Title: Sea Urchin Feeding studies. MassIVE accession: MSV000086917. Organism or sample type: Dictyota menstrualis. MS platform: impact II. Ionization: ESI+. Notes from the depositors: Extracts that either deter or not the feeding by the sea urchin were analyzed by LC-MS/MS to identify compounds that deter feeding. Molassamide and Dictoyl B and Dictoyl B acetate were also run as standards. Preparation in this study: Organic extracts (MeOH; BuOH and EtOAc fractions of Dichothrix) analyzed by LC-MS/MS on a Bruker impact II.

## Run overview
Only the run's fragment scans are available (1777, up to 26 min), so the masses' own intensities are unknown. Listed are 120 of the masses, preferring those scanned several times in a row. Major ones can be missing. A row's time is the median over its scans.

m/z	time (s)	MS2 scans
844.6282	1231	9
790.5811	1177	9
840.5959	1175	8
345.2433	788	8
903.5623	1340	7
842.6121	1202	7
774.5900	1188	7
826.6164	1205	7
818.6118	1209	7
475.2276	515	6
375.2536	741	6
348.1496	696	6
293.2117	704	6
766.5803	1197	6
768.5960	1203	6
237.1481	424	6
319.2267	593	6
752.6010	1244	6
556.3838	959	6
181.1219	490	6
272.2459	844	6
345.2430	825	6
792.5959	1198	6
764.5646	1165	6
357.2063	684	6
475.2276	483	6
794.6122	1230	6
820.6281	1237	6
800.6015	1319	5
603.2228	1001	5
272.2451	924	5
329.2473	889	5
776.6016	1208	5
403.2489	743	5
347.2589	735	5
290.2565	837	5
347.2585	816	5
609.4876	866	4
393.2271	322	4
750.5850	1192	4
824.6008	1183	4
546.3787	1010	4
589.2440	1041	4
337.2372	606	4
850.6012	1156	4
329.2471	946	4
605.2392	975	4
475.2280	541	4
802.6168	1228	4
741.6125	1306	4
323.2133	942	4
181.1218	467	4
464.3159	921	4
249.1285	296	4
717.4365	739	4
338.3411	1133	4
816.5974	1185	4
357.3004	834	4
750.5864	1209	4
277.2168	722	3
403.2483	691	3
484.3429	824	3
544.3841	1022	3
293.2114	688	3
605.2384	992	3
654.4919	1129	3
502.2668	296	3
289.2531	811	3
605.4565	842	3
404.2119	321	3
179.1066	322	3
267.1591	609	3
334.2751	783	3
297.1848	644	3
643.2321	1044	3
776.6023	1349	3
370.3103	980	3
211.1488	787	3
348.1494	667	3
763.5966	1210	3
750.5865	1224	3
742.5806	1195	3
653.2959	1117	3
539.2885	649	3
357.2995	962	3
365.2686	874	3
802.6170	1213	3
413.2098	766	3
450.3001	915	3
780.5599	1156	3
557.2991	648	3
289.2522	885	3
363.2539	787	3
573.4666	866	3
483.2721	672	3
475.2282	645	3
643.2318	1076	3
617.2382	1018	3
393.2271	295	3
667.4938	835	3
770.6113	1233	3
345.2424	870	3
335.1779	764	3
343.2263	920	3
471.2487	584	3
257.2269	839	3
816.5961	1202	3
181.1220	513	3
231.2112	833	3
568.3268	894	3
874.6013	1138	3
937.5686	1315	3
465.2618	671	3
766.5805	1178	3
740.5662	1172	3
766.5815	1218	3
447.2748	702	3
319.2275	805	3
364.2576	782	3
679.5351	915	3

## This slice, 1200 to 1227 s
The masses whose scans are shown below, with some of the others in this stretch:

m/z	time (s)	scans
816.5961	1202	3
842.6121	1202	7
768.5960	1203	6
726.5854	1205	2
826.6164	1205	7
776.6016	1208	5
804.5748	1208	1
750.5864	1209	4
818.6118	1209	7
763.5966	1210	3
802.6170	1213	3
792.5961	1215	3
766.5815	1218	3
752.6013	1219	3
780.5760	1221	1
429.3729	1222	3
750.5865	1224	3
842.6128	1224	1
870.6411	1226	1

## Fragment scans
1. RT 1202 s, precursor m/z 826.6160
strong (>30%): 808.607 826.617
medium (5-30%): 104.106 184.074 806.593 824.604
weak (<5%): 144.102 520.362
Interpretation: Losses from the precursor: H2O to 808.607. Small ions: 104.106 C5H14NO+.

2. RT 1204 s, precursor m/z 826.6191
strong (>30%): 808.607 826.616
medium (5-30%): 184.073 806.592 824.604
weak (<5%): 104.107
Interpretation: Losses from the precursor: H2O to 808.607. Small ions: 104.107 C5H14NO+.

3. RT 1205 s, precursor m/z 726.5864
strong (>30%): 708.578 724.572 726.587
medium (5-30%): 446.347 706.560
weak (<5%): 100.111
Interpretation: Best formula C42H79NO8 as [M+H]+; not identified further.
Annotated peaks:
- 726.587 = precursor
- 708.578 = C42H78NO7+ (H2O lost)
- 446.347 = C24H48NO6+
- 100.111 = C6H14N+

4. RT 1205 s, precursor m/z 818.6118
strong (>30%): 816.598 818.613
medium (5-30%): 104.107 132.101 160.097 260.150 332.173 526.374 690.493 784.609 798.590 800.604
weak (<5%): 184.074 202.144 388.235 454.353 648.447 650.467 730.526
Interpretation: Small ions: 160.097 C7H14NO3+, 104.107 C5H14NO+. Often a marker: 104.107 (choline); isomers are possible.

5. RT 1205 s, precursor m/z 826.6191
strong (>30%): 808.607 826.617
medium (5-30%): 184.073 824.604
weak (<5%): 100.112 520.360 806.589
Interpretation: Losses from the precursor: H2O to 808.607. Small ions: 100.112 C6H14N+.

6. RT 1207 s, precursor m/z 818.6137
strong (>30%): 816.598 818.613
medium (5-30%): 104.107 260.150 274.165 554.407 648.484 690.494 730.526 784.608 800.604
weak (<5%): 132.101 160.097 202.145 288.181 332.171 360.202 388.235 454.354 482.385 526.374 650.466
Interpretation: Losses from the precursor: H2O to 800.604. Small ions: 160.097 C7H14NO3+, 104.107 C5H14NO+. Often a marker: 104.107 (choline); isomers are possible.

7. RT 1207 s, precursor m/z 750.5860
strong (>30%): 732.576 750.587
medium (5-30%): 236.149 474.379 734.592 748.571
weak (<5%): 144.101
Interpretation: Tentative composition C44H80NO8+.
Annotated peaks:
- 750.587 = precursor
- 732.576 = C44H78NO7+ (H2O lost)
- 474.379 = C26H52NO6+
- 236.149 = C10H22NO5+
- 144.101 = C7H14NO2+

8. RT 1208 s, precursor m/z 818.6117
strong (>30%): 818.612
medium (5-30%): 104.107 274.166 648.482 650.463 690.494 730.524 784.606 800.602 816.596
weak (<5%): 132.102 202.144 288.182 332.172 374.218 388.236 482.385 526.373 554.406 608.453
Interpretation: Losses from the precursor: H2O to 800.602. Small ions: 132.102 C6H14NO2+, 104.107 C5H14NO+. Often a marker: 104.107 (choline); isomers are possible.

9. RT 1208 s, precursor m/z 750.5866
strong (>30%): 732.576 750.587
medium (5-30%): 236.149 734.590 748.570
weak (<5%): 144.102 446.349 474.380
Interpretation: Tentative composition C44H80NO8+.
Annotated peaks:
- 750.587 = precursor
- 732.576 = C44H78NO7+ (H2O lost)
- 474.380 = C26H52NO6+
- 446.349 = C24H48NO6+
- 236.149 = C10H22NO5+
- 144.102 = C7H14NO2+

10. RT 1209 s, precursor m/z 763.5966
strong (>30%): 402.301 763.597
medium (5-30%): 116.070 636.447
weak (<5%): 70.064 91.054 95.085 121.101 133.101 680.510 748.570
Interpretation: Small ions: 116.070 C5H10NO2+, 95.085 C7H11+, 70.064 C4H8N+.

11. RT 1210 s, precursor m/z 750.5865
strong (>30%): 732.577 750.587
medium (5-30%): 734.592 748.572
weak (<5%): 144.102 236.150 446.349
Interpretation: Tentative composition C44H80NO8+.

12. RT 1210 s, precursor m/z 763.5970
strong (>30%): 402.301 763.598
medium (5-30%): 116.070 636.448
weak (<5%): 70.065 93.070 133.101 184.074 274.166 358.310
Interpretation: Small ions: 116.070 C5H10NO2+, 70.065 C4H8N+.

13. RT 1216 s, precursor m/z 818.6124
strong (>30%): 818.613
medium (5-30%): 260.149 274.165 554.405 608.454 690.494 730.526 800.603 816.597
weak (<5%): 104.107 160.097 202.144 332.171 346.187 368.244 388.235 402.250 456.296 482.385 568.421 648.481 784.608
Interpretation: Losses from the precursor: H2O to 800.603. Small ions: 160.097 C7H14NO3+, 104.107 C5H14NO+.

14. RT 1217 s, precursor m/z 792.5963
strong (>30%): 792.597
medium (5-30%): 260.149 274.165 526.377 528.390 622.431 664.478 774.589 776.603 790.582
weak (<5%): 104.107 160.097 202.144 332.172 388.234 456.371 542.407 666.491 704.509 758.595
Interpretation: Small ions: 160.097 C7H14NO3+, 104.107 C5H14NO+. Often a marker: 104.107 (choline); isomers are possible.

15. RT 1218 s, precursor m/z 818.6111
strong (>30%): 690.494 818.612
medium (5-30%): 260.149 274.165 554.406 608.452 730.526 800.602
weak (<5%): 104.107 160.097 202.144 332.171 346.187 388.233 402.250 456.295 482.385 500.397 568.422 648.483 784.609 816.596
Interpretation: Losses from the precursor: H2O to 800.602. Small ions: 160.097 C7H14NO3+, 104.107 C5H14NO+.

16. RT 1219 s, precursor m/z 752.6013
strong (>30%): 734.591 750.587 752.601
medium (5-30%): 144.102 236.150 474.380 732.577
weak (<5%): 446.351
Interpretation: Losses from the precursor: H2O to 734.591. Small ions: 144.102 C7H14NO2+.

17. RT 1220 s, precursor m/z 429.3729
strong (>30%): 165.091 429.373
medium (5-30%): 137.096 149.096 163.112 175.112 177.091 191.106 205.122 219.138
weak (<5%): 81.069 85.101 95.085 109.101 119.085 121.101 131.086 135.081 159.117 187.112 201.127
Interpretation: Ion formula C29H49O2+; adduct and structure open. Class: Prenol lipids.
Annotated peaks:
- 429.373 = precursor
- 219.138 = C14H19O2+
- 205.122 = C13H17O2+
- 191.106 = C12H15O2+
- 177.091 = C11H13O2+
- 175.112 = C12H15O+
- 165.091 = C10H13O2+
- 163.112 = C11H15O+
- 149.096 = C10H13O+
- 137.096 = C9H13O+
- 135.081 = C9H11O+

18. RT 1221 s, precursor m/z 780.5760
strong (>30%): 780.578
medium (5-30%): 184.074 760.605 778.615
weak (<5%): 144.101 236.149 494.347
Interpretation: DGTS or DGTA betaine lipid; DGTS 38:8; C48H77NO7; [M+H]+. Sum composition; the individual chains are not resolved.
Annotated peaks:
- 780.578 = precursor
- 494.347 = C28H48NO6+
- 236.149 = C10H22NO5+
- 144.101 = C7H14NO2+

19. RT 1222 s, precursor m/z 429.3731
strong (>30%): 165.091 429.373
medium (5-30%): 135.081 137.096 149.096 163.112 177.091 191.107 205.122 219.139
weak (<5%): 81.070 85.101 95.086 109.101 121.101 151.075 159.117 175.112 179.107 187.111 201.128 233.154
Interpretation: Ion formula C29H49O2+; adduct and structure open. Class: Prenol lipids.
Annotated peaks:
- 429.373 = precursor
- 205.122 = C13H17O2+
- 191.107 = C12H15O2+
- 177.091 = C11H13O2+
- 175.112 = C12H15O+
- 165.091 = C10H13O2+
- 163.112 = C11H15O+
- 149.096 = C10H13O+
- 137.096 = C9H13O+
- 135.081 = C9H11O+
- 109.101 = C8H13+
- 95.086 = C7H11+
- 81.070 = C6H9+
Candidates, with the chance of each:
- Cc1c(C)c2c(c(C)c1O)C=CC(C)(CCCC(C)CCCC(C)CCCC(C)C)O2 as [M+H]+ (0.12)
- Tocopherylquinone, CC1=C(C)C(=O)C(CCC(C)(O)CCCC(C)CCCC(C)CCCC(C)C)=C(C)C1=O as [M+H-H2O]+ (0.09)
- Cc1c(C)c2c(c(C)c1O)CCC(C)(CCCC(C)CCCC(C)CCCC(C)(C)O)O2 as [M+H-H2O]+ (0.04)
- 13-hydroxy-alpha-tocopherol, Cc1c(C)c2c(c(C)c1O)CCC(C)(CCCC(C)CCCC(C)CCCC(C)CO)O2 as [M+H-H2O]+ (0.03)
- other (0.72)

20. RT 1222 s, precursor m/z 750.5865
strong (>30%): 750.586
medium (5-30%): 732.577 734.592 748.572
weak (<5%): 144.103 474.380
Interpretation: Tentative composition C44H80NO8+.

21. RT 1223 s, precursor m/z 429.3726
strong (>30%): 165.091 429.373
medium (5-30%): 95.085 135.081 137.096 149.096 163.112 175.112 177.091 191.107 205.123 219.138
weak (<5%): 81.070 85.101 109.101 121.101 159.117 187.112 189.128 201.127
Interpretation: Ion formula C29H49O2+; adduct and structure open. Class: Prenol lipids.
Annotated peaks:
- 429.373 = precursor
- 219.138 = C14H19O2+
- 205.123 = C13H17O2+
- 191.107 = C12H15O2+
- 177.091 = C11H13O2+
- 175.112 = C12H15O+
- 165.091 = C10H13O2+
- 163.112 = C11H15O+
- 149.096 = C10H13O+
- 137.096 = C9H13O+
- 135.081 = C9H11O+
- 109.101 = C8H13+
- 95.085 = C7H11+
- 81.070 = C6H9+

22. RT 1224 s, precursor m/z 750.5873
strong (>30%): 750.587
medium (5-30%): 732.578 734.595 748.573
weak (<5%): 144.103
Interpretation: Tentative composition C44H80NO8+.

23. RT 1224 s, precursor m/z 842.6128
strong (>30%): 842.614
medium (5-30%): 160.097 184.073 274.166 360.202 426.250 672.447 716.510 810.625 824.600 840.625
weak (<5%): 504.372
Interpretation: Losses from the precursor: H2O to 824.600. Small ions: 160.097 C7H14NO3+.

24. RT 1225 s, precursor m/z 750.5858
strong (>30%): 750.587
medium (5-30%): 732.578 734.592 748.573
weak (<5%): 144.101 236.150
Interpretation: Tentative composition C44H80NO8+.

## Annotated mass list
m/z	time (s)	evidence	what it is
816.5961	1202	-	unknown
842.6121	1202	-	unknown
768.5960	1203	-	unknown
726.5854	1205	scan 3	probably C42H79NO8 [M+H]+
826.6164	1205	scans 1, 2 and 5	unknown
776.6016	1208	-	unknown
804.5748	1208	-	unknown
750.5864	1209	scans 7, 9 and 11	tentatively C44H80NO8+
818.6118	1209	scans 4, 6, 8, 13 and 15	unknown
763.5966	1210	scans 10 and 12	unknown
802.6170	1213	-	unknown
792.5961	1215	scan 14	unknown
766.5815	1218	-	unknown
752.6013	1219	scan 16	unknown
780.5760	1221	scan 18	DGTS 38:8, C48H77NO7 [M+H]+
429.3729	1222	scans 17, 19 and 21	C29H49O2+
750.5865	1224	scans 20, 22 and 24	tentatively C44H80NO8+
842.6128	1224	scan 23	unknown
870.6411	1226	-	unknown